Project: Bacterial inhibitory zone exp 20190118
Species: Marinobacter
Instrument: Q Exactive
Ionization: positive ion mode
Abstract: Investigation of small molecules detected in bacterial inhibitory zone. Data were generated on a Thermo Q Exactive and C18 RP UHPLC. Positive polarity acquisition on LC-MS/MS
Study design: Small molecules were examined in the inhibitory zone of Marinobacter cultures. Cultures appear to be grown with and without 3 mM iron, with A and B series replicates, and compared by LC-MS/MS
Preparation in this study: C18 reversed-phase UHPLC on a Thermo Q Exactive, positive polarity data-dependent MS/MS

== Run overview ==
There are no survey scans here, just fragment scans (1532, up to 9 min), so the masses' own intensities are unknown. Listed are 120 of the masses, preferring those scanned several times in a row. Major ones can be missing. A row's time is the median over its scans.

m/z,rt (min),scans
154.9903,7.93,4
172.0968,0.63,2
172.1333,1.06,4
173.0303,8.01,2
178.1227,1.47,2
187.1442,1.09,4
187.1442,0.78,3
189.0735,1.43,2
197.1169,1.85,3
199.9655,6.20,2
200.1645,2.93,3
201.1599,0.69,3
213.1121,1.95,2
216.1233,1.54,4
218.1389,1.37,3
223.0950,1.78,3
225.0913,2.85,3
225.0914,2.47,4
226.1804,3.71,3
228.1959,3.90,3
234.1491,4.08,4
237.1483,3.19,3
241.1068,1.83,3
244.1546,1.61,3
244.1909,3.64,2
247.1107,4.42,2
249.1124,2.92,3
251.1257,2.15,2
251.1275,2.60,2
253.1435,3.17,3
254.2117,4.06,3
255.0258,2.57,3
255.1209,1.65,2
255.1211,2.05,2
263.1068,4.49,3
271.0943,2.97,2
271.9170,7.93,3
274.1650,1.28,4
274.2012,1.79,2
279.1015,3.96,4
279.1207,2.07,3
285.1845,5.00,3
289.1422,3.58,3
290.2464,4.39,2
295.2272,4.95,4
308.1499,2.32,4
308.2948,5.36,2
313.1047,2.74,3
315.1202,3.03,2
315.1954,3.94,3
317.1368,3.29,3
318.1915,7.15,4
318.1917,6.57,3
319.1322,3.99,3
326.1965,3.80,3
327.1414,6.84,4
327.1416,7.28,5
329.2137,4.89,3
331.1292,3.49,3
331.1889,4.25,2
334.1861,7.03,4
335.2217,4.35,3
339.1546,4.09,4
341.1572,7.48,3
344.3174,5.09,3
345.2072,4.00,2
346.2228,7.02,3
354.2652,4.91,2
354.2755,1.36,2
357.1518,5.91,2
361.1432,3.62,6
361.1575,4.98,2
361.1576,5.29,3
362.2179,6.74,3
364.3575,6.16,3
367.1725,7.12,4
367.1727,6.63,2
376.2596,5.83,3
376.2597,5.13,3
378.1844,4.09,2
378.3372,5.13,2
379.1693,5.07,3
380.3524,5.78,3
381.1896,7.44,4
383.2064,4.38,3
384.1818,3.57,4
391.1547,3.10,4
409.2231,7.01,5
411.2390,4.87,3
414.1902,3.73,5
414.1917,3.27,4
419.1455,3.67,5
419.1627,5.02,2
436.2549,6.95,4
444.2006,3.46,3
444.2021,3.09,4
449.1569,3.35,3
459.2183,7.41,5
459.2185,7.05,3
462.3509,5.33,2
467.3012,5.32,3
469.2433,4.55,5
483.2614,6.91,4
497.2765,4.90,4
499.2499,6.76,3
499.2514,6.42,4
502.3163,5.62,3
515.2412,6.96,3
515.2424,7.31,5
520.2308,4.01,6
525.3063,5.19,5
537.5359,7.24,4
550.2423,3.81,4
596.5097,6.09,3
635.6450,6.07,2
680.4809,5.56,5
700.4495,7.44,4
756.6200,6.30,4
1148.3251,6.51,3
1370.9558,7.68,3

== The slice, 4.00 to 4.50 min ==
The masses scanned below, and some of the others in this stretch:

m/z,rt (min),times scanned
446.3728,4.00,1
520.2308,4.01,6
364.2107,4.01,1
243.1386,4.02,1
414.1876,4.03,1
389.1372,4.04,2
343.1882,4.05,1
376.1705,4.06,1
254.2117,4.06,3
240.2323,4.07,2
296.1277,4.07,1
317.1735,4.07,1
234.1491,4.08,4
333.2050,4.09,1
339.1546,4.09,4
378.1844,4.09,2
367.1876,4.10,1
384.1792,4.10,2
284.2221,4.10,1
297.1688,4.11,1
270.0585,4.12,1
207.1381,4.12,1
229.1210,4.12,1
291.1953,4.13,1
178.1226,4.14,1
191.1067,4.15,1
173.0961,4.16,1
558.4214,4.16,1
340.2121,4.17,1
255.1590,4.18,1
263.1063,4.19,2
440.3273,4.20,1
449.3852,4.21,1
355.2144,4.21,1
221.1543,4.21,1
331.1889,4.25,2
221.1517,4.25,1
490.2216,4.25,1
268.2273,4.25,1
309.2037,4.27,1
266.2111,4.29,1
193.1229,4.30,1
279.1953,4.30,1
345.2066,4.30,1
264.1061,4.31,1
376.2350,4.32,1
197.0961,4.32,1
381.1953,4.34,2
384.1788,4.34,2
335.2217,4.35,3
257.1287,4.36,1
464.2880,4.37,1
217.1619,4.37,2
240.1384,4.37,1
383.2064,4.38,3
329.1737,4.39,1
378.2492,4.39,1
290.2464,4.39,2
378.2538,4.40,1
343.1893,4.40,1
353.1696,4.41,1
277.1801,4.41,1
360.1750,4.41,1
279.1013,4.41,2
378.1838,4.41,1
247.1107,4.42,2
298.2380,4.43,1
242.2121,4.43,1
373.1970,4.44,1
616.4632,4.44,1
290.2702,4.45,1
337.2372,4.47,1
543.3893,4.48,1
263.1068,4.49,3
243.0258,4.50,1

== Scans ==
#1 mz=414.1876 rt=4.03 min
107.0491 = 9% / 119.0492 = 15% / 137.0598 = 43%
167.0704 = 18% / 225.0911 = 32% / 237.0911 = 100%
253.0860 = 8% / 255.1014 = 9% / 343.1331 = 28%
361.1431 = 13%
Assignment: Best ion formula, uncertain: C21H29NNaO6+.
Peaks: 107.0491: C7H7O+; 119.0492: C8H7O+; 137.0598: C8H9O2+; 167.0704: C9H11O3+; 225.0911: C15H13O2+; 253.0860: C14H14NaO3+

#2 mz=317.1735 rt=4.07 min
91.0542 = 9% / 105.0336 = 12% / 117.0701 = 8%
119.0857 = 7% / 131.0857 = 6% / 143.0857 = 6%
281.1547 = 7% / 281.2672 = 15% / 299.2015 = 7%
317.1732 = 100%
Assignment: Likely formula C19H24O4 ([M+H]+, ion C19H25O4+).
Peaks: 91.0542: C7H7+; 105.0336: C7H5O+; 117.0701: C9H9+; 119.0857: C9H11+; 131.0857: C10H11+; 143.0857: C11H11+; 281.1547: C19H21O2+ loss of 2 H2O; 317.1732: C19H25O4+ (precursor)

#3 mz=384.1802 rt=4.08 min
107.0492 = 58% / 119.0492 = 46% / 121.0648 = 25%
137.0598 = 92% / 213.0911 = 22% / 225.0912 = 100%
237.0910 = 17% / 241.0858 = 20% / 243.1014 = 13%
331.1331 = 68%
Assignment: [M+NH4]+ of C22H22O5; a weak lead is 2,6-bis[[2-hydroxy-3-(hydroxymethyl)phenyl]methyl]phenol, OCc1cccc(Cc2cccc(Cc3cccc(CO)c3O)c2O)c1O or something close to it.
Peaks: 107.0492: C7H7O+; 119.0492: C8H7O+; 121.0648: C8H9O+; 137.0598: C8H9O2+; 213.0911: C14H13O2+; 225.0912: C15H13O2+; 237.0910: C16H13O2+; 241.0858: C15H13O3+; 243.1014: C15H15O3+; 331.1331: C22H19O3+ loss of 2 H2O + NH3
Possible structures for C22H22O5 [M+NH4]+ (probability): 2,6-bis[[2-hydroxy-3-(hydroxymethyl)phenyl]methyl]phenol, OCc1cccc(Cc2cccc(Cc3cccc(CO)c3O)c2O)c1O 0.27; not listed 0.73

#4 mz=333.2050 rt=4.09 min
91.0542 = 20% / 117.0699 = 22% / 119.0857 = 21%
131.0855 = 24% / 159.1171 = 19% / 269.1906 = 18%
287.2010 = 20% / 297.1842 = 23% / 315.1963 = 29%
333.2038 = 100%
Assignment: Ion formula C20H29O4+; adduct and structure open.
Peaks: 91.0542: C7H7+; 117.0699: C9H9+; 119.0857: C9H11+; 131.0855: C10H11+; 159.1171: C12H15+; 269.1906: C19H25O+ loss of CH2O2 + H2O; 287.2010: C19H27O2+ loss of CH2O2; 297.1842: C20H25O2+ loss of 2 H2O; 315.1963: C20H27O3+ loss of H2O; 333.2038: C20H29O4+ (precursor)

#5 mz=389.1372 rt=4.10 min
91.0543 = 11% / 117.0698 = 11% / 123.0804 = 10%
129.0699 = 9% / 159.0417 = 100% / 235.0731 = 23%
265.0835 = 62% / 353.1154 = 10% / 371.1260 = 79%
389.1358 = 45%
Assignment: Appears at about the same time as scan 3, and the two masses fit one molecule, C22H22O5, as [M+NH4]+ there and [M+Na]+ here. That would make the ion C22H22NaO5+.
Peaks: 91.0543: C7H7+; 117.0698: C9H9+; 123.0804: C8H11O+; 129.0699: C10H9+; 159.0417: C8H8NaO2+; 235.0731: C14H12NaO2+; 265.0835: C15H14NaO3+; 371.1260: C22H20NaO4+ loss of H2O; 389.1358: C22H22NaO5+ (precursor)

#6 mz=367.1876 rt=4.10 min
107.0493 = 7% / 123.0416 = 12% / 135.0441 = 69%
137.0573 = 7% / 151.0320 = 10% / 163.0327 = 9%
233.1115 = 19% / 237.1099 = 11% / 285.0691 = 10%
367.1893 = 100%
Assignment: Best ion formula, uncertain: C21H28NaO4+. This ion alone may not settle the call.
Peaks: 107.0493: C7H7O+; 123.0416: C5H8NaO2+; 135.0441: C8H7O2+; 137.0573: C6H10NaO2+; 237.1099: C11H18NaO4+; 367.1893: C21H28NaO4+ (precursor)

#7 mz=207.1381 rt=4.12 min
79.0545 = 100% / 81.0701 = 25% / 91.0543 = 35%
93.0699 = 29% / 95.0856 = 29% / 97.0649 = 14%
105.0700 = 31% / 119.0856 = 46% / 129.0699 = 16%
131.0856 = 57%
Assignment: Ion formula C13H19O2+; adduct and structure open.
Peaks: 79.0545: C6H7+; 81.0701: C6H9+; 91.0543: C7H7+; 93.0699: C7H9+; 95.0856: C7H11+; 97.0649: C6H9O+; 105.0700: C8H9+; 119.0856: C9H11+ loss of C4H8O2; 129.0699: C10H9+; 131.0856: C10H11+ loss of C3H8O2

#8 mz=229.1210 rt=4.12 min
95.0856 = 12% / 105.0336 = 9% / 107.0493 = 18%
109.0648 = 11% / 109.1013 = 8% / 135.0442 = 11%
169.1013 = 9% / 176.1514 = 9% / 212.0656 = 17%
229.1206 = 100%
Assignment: Ion formula C13H18NaO2+; adduct and structure open. This ion alone may not settle the call.
Peaks: 95.0856: C7H11+; 105.0336: C7H5O+; 107.0493: C7H7O+; 109.0648: C7H9O+; 109.1013: C8H13+; 135.0442: C8H7O2+ loss of C5H11Na; 169.1013: C13H13+; 229.1206: C13H18NaO2+ (precursor)

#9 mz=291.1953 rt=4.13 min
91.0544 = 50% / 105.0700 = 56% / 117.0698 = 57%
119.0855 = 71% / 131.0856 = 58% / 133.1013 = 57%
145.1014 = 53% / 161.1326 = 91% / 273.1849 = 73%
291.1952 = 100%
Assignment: Ion formula C18H27O3+; adduct and structure open.
Peaks: 91.0544: C7H7+; 105.0700: C8H9+; 117.0698: C9H9+; 119.0855: C9H11+; 131.0856: C10H11+; 133.1013: C10H13+; 145.1014: C11H13+; 161.1326: C12H17+; 273.1849: C18H25O2+ loss of H2O; 291.1952: C18H27O3+ (precursor)

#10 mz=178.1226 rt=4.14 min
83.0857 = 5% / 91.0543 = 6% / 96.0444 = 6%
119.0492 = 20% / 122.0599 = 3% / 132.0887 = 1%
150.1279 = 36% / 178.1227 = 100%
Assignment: Likely formula C11H15NO ([M+H]+, ion C11H16NO+).
Peaks: 83.0857: C6H11+ loss of C5H5NO; 91.0543: C7H7+ loss of C4H9NO; 96.0444: C5H6NO+ loss of C6H10; 119.0492: C8H7O+ loss of C3H9N; 122.0599: C7H8NO+ loss of C4H8; 150.1279: C10H16N+ loss of CO; 178.1227: C11H16NO+ (precursor)
Possible structures for C11H15NO [M+H]+ (probability): 5-cyclohexyl-1H-pyrrole-2-carbaldehyde, O=Cc1ccc(C2CCCCC2)[nH]1 0.32; 5-hex-5-enyl-1H-pyrrole-2-carbaldehyde, C=CCCCCc1ccc(C=O)[nH]1 0.10; not listed 0.58

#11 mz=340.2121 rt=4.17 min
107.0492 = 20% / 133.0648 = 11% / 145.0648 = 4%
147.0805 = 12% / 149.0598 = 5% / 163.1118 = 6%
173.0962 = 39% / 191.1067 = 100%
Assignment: Ion formula C18H30NO5+; adduct and structure open.
Peaks: 107.0492: C7H7O+; 133.0648: C9H9O+; 147.0805: C10H11O+; 149.0598: C9H9O2+; 163.1118: C11H15O+; 173.0962: C12H13O+; 191.1067: C12H15O2+

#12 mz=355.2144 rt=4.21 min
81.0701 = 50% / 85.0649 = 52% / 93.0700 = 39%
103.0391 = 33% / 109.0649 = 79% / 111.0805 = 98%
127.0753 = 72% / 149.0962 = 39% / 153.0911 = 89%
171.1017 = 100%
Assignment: Likely formula C19H30O6 ([M+H]+, ion C19H31O6+).
Peaks: 81.0701: C6H9+; 85.0649: C5H9O+; 93.0700: C7H9+; 103.0391: C4H7O3+; 109.0649: C7H9O+; 111.0805: C7H11O+; 127.0753: C7H11O2+; 149.0962: C10H13O+; 153.0911: C9H13O2+; 171.1017: C9H15O3+

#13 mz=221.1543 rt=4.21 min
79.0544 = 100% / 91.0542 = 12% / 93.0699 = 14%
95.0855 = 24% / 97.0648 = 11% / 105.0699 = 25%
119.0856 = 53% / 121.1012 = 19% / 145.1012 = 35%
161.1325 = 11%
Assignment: Likely formula C14H20O2 ([M+H]+, ion C14H21O2+).
Peaks: 79.0544: C6H7+; 91.0542: C7H7+; 93.0699: C7H9+; 95.0855: C7H11+; 97.0648: C6H9O+; 105.0699: C8H9+; 119.0856: C9H11+; 121.1012: C9H13+; 145.1012: C11H13+ loss of C3H8O2; 161.1325: C12H17+ loss of C2H4O2

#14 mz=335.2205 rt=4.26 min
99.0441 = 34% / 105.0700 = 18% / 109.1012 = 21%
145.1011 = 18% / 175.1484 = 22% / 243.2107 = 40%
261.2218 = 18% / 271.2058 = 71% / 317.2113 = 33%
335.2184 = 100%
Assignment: Ion formula C20H31O4+; adduct and structure open.
Peaks: 99.0441: C5H7O2+; 105.0700: C8H9+; 109.1012: C8H13+; 145.1011: C11H13+; 175.1484: C13H19+; 243.2107: C18H27+ loss of C2H4O4; 261.2218: C18H29O+ loss of C2H2O3; 271.2058: C19H27O+ loss of CH2O2 + H2O; 317.2113: C20H29O3+ loss of H2O; 335.2184: C20H31O4+ (precursor)

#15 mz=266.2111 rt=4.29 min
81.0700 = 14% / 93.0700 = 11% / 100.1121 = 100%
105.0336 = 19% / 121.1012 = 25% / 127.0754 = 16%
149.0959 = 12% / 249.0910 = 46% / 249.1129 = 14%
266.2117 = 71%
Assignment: Ion formula C16H28NO2+; adduct and structure open.
Peaks: 81.0700: C6H9+; 93.0700: C7H9+; 100.1121: C6H14N+; 105.0336: C7H5O+; 121.1012: C9H13+; 127.0754: C7H11O2+; 149.0959: C10H13O+; 266.2117: C16H28NO2+ (precursor)

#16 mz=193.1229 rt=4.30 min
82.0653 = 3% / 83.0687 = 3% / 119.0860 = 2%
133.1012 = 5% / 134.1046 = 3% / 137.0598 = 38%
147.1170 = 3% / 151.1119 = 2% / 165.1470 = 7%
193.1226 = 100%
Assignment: Ion formula C12H17O2+; adduct and structure open.
Peaks: 119.0860: C9H11+ loss of C3H6O2; 133.1012: C10H13+ loss of C2H4O2; 137.0598: C8H9O2+ loss of C4H8; 147.1170: C11H15+ loss of CH2O2; 151.1119: C10H15O+ loss of C2H2O; 193.1226: C12H17O2+ (precursor)

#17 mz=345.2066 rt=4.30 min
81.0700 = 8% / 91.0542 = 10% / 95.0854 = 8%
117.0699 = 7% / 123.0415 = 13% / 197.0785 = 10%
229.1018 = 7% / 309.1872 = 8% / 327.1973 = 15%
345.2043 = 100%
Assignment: Ion formula C21H29O4+; adduct and structure open.
Peaks: 81.0700: C6H9+; 91.0542: C7H7+; 95.0854: C7H11+; 117.0699: C9H9+; 229.1018: C18H13+; 309.1872: C21H25O2+ loss of 2 H2O; 327.1973: C21H27O3+ loss of H2O; 345.2043: C21H29O4+ (precursor)
Possible structures for C21H28O4 [M+H]+ (probability): 21-hydroxypregn-4-ene-3,11,20-trione, CC12CCC(=O)C=C1CCC1C2C(=O)CC2(C)C(C(=O)CO)CCC12 0.16; not listed 0.84

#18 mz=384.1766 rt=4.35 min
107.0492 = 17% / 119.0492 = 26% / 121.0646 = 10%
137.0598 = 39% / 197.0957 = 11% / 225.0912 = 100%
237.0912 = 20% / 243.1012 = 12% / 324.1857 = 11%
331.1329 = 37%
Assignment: [M+NH4]+ of C22H22O5; a weak lead is 2,6-bis[[2-hydroxy-3-(hydroxymethyl)phenyl]methyl]phenol, OCc1cccc(Cc2cccc(Cc3cccc(CO)c3O)c2O)c1O or something close to it.
Peaks: 107.0492: C7H7O+; 119.0492: C8H7O+; 121.0646: C8H9O+; 137.0598: C8H9O2+; 197.0957: C14H13O+; 225.0912: C15H13O2+; 237.0912: C16H13O2+; 243.1012: C15H15O3+; 331.1329: C22H19O3+ loss of 2 H2O + NH3
Possible structures for C22H22O5 [M+NH4]+ (probability): 2,6-bis[[2-hydroxy-3-(hydroxymethyl)phenyl]methyl]phenol, OCc1cccc(Cc2cccc(Cc3cccc(CO)c3O)c2O)c1O 0.27; not listed 0.73

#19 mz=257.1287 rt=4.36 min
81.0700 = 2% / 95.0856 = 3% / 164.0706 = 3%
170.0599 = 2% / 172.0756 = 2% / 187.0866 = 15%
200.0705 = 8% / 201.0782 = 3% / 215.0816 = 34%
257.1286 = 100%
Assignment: [M+H]+ of C15H16N2O2. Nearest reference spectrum IPPD-Q, CC(C)NC1=CC(=O)C(Nc2ccccc2)=CC1=O; the fit is partial, so an isomer is as likely.
Peaks: 164.0706: C9H10NO2+ loss of C6H7N; 170.0599: C11H8NO+ loss of C4H9NO; 172.0756: C11H10NO+ loss of C4H7NO; 187.0866: C11H11N2O+ loss of C4H6O; 200.0705: C12H10NO2+ loss of C3H7N; 215.0816: C12H11N2O2+ loss of C3H6; 257.1286: C15H17N2O2+ (precursor)

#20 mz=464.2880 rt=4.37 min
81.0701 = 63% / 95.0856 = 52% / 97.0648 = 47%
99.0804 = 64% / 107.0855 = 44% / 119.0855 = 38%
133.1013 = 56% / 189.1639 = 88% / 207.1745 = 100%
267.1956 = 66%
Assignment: Best ion formula, uncertain: C28H38N3O3+. This ion alone may not settle the call.
Peaks: 81.0701: C6H9+; 95.0856: C7H11+; 97.0648: C6H9O+; 99.0804: C6H11O+; 107.0855: C8H11+; 119.0855: C9H11+; 133.1013: C10H13+; 189.1639: C14H21+; 207.1745: C14H23O+; 267.1956: C16H27O3+

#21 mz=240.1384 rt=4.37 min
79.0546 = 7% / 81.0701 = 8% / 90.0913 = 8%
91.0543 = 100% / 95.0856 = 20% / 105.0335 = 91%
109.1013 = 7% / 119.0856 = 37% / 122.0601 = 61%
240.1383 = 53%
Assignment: Tentatively N-[(2R)-1-phenylpropan-2-yl]benzamide, CC(Cc1ccccc1)NC(=O)c1ccccc1 (C16H17NO, [M+H]+). Class: Benzene and substituted derivatives.
Peaks: 79.0546: C6H7+; 81.0701: C6H9+; 90.0913: C4H12NO+; 91.0543: C7H7+; 95.0856: C7H11+; 105.0335: C7H5O+; 109.1013: C8H13+; 119.0856: C9H11+; 122.0601: C7H8NO+; 240.1383: C16H18NO+ (precursor)
Possible structures for C16H17NO [M+H]+ (probability): N-[(2R)-1-phenylpropan-2-yl]benzamide, CC(Cc1ccccc1)NC(=O)c1ccccc1 0.69; not listed 0.31

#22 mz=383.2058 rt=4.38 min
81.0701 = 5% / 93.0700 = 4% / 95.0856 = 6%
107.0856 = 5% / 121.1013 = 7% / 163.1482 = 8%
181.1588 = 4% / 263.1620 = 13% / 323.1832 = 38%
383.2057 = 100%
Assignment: Losses from the precursor: C2H4O2 to 323.1832. Small ions: 163.1482 C12H19+, 121.1013 C9H13+, 107.0856 C8H11+, 95.0856 C7H11+, 93.0700 C7H9+, 81.0701 C6H9+. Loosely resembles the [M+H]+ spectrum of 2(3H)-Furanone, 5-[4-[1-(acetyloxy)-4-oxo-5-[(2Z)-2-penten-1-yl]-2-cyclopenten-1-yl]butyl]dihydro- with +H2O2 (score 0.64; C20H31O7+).

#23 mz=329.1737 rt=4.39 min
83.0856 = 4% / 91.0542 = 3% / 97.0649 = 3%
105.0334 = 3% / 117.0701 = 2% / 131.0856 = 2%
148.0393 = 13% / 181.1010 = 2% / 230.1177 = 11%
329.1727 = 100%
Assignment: Best ion formula, uncertain: C20H25O4+. This scan alone may not settle the call.
Peaks: 83.0856: C6H11+; 91.0542: C7H7+; 97.0649: C6H9O+; 105.0334: C7H5O+; 117.0701: C9H9+; 131.0856: C10H11+; 181.1010: C14H13+; 329.1727: C20H25O4+ (precursor)

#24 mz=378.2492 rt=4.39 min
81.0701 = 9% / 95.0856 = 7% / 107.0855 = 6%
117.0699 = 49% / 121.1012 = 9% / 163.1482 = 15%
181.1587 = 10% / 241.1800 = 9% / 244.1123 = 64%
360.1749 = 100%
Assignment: Small ions: 121.1012 C9H13+, 117.0699 C9H9+, 107.0855 C8H11+, 95.0856 C7H11+, 81.0701 C6H9+.

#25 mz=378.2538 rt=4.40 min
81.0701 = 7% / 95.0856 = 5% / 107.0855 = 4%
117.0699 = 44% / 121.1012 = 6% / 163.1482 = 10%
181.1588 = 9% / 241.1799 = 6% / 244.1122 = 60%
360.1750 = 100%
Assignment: Small ions: 163.1482 C12H19+, 117.0699 C9H9+, 95.0856 C7H11+, 81.0701 C6H9+.

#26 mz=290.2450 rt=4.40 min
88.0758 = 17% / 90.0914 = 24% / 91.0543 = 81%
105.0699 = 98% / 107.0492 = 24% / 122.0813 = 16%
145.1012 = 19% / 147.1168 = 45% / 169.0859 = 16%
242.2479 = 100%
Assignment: Likely formula C19H31NO ([M+H]+, ion C19H32NO+). This scan alone may not settle the call.
Peaks: 88.0758: C4H10NO+; 90.0914: C4H12NO+; 91.0543: C7H7+; 105.0699: C8H9+; 107.0492: C7H7O+; 145.1012: C11H13+; 147.1168: C11H15+

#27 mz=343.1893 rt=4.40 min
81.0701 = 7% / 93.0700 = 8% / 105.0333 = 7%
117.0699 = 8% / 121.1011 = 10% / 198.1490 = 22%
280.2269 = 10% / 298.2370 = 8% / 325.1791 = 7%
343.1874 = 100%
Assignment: Best ion formula, uncertain: C19H28NaO4+.
Peaks: 81.0701: C6H9+; 93.0700: C7H9+; 105.0333: C7H5O+; 117.0699: C9H9+; 121.1011: C9H13+; 325.1791: C19H26NaO3+ loss of H2O; 343.1874: C19H28NaO4+ (precursor)

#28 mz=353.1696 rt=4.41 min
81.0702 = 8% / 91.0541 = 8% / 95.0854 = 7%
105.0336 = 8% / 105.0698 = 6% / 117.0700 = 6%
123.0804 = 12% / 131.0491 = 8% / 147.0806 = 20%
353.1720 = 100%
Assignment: Small ions: 117.0700 C9H9+, 81.0702 C6H9+. Formula candidates: C17H25N2O6+, score 0.17.

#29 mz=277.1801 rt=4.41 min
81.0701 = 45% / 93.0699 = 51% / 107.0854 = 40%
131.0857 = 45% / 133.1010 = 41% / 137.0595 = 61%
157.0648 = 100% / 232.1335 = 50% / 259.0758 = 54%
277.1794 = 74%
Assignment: Ion formula C17H25O3+; adduct and structure open.
Peaks: 81.0701: C6H9+; 93.0699: C7H9+; 107.0854: C8H11+; 131.0857: C10H11+; 133.1010: C10H13+; 137.0595: C8H9O2+; 277.1794: C17H25O3+ (precursor)
Possible structures for C17H24O3 [M+H]+ (probability): shogaol, CCCCCC=CC(=O)CCc1ccc(O)c(OC)c1 0.43; not listed 0.57

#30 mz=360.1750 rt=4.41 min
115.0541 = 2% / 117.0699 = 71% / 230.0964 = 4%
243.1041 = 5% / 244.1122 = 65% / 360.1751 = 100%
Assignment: Likely formula C27H21N ([M+H]+, ion C27H22N+).
Peaks: 117.0699: C9H9+; 230.0964: C17H12N+; 244.1122: C18H14N+; 360.1751: C27H22N+ (precursor)

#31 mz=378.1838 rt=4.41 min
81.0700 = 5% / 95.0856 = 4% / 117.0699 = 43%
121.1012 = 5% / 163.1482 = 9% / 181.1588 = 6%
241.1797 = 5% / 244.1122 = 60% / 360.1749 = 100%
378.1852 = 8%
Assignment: Best ion formula, uncertain: C27H24NO+. This ion alone may not settle the call.
Peaks: 81.0700: C6H9+; 95.0856: C7H11+; 117.0699: C9H9+; 121.1012: C9H13+; 244.1122: C18H14N+; 360.1749: C27H22N+ loss of H2O; 378.1852: C27H24NO+ (precursor)

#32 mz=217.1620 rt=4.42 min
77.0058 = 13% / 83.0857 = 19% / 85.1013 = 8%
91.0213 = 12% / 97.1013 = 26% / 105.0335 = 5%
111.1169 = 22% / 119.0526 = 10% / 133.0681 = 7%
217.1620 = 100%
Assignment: Likely formula C12H24OS ([M+H]+, ion C12H25OS+).
Peaks: 77.0058: C2H5OS+; 83.0857: C6H11+; 85.1013: C6H13+; 91.0213: C3H7OS+; 97.1013: C7H13+; 111.1169: C8H15+; 119.0526: C5H11OS+ loss of C7H14; 133.0681: C6H13OS+ loss of C6H12; 217.1620: C12H25OS+ (precursor)

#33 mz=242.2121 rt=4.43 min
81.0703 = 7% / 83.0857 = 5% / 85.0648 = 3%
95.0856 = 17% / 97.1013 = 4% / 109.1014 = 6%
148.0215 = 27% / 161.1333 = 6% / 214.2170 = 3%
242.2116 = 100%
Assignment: Ion formula C14H28NO2+; adduct and structure open.
Peaks: 81.0703: C6H9+; 83.0857: C6H11+; 85.0648: C5H9O+; 95.0856: C7H11+; 97.1013: C7H13+; 109.1014: C8H13+; 161.1333: C12H17+; 214.2170: C13H28NO+ loss of CO; 242.2116: C14H28NO2+ (precursor)

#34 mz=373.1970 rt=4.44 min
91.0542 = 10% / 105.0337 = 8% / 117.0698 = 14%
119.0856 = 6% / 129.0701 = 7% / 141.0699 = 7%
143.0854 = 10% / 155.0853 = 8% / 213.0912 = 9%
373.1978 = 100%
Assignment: Small ions: 129.0701 C10H9+, 119.0856 C9H11+. Formula candidates: C17H29N2O7+, score 0.44.

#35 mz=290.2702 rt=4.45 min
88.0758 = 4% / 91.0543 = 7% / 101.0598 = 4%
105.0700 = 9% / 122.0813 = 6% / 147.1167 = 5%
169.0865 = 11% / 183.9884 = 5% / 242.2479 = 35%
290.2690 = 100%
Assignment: Best ion formula, uncertain: C16H36NO3+. This ion alone may not settle the call.
Peaks: 88.0758: C4H10NO+; 91.0543: C7H7+; 101.0598: C5H9O2+; 105.0700: C8H9+; 122.0813: C4H12NO3+; 147.1167: C11H15+; 242.2479: C15H32NO+ loss of CH4O2; 290.2690: C16H36NO3+ (precursor)

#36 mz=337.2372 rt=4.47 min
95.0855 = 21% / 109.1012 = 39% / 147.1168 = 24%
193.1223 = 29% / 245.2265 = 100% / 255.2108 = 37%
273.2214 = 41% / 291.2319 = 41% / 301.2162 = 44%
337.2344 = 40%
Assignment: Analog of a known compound (C=CC1(C)CC(O)C2(CCC3C(C)(C(=O)O)CCCC3(C)C2=O)C1); mass difference +2.0157, +H2. Formula C20H32O4, [M+H]+. Most simply two more hydrogens (a reduced form), position undetermined. The link is tentative.
Peaks: 109.1012: C8H13+; 147.1168: C11H15+; 193.1223: C12H17O2+; 245.2265: C18H29+ loss of C2H4O4; 255.2108: C19H27+; 273.2214: C19H29O+ loss of CH2O2 + H2O; 291.2319: C19H31O2+ loss of CH2O2; 301.2162: C20H29O2+ loss of 2 H2O; 337.2344: C20H33O4+ (precursor)

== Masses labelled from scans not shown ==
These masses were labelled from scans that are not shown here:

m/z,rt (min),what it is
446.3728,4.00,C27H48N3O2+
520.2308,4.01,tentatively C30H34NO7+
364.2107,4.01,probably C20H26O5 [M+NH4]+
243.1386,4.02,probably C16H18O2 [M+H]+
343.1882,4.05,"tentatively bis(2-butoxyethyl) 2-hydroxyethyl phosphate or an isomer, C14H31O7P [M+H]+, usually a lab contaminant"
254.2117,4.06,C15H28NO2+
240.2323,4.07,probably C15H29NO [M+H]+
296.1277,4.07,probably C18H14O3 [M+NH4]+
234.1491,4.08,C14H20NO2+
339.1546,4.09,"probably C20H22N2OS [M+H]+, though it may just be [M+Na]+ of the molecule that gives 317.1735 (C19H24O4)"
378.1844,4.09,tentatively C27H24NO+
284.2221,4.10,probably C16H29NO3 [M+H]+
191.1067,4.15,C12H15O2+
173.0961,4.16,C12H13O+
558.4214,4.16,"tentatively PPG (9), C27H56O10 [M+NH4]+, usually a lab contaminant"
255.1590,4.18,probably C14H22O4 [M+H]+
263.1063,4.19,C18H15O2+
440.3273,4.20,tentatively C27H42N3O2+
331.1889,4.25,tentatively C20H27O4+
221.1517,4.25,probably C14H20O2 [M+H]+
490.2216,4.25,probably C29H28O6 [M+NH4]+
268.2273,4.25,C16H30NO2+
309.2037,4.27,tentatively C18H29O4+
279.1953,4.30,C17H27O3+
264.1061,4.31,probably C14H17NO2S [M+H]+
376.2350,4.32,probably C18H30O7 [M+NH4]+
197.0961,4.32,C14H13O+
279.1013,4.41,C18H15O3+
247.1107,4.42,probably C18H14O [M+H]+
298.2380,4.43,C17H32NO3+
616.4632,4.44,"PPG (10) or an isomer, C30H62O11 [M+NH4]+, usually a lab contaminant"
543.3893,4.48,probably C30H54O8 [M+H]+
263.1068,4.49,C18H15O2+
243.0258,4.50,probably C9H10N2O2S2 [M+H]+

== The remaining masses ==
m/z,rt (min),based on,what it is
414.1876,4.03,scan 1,tentatively C21H29NNaO6+
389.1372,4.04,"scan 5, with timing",probably [M+Na]+ of the molecule that gives 384.1792 (C22H22O5)
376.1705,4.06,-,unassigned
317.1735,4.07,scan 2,probably C19H24O4 [M+H]+
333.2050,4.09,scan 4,C20H29O4+
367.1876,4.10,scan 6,tentatively C21H28NaO4+
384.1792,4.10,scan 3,"tentatively 2,6-bis[[2-hydroxy-3-(hydroxymethyl)phenyl]methyl]phenol or an isomer, C22H22O5 [M+NH4]+"
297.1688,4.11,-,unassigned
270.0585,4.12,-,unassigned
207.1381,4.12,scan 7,C13H19O2+
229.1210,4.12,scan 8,probably C13H18NaO2+
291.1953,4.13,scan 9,C18H27O3+
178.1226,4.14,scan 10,probably C11H15NO [M+H]+
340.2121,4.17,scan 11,C18H30NO5+
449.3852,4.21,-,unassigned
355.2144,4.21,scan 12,probably C19H30O6 [M+H]+
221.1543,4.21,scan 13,probably C14H20O2 [M+H]+
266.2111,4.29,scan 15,C16H28NO2+
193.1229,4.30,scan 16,C12H17O2+
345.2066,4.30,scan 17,C21H29O4+
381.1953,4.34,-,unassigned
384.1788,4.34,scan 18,"tentatively 2,6-bis[[2-hydroxy-3-(hydroxymethyl)phenyl]methyl]phenol or an isomer, C22H22O5 [M+NH4]+"
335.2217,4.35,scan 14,C20H31O4+
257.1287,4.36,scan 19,"tentatively IPPD-Q or an isomer, C15H16N2O2 [M+H]+, usually a lab contaminant"
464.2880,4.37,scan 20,tentatively C28H38N3O3+
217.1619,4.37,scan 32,probably C12H24OS [M+H]+
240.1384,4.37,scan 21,"tentatively N-[(2R)-1-phenylpropan-2-yl]benzamide, C16H17NO [M+H]+"
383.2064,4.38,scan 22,unassigned
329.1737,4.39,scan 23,tentatively C20H25O4+
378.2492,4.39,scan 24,unassigned
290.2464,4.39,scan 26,probably C19H31NO [M+H]+
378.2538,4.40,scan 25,unassigned
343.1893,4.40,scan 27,tentatively C19H28NaO4+
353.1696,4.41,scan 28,unassigned
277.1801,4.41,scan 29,C17H25O3+
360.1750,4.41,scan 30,probably C27H21N [M+H]+
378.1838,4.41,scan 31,tentatively C27H24NO+
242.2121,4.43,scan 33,C14H28NO2+
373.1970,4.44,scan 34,unassigned
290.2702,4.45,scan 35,tentatively C16H36NO3+
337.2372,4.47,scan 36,probably C20H32O4 [M+H]+

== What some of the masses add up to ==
- At 4.10 min, 2 masses probably come from one molecule, tentatively 2,6-bis[[2-hydroxy-3-(hydroxymethyl)phenyl]methyl]phenol or an isomer (C22H22O5): 384.1792 [M+NH4]+ and 389.1372 [M+Na]+.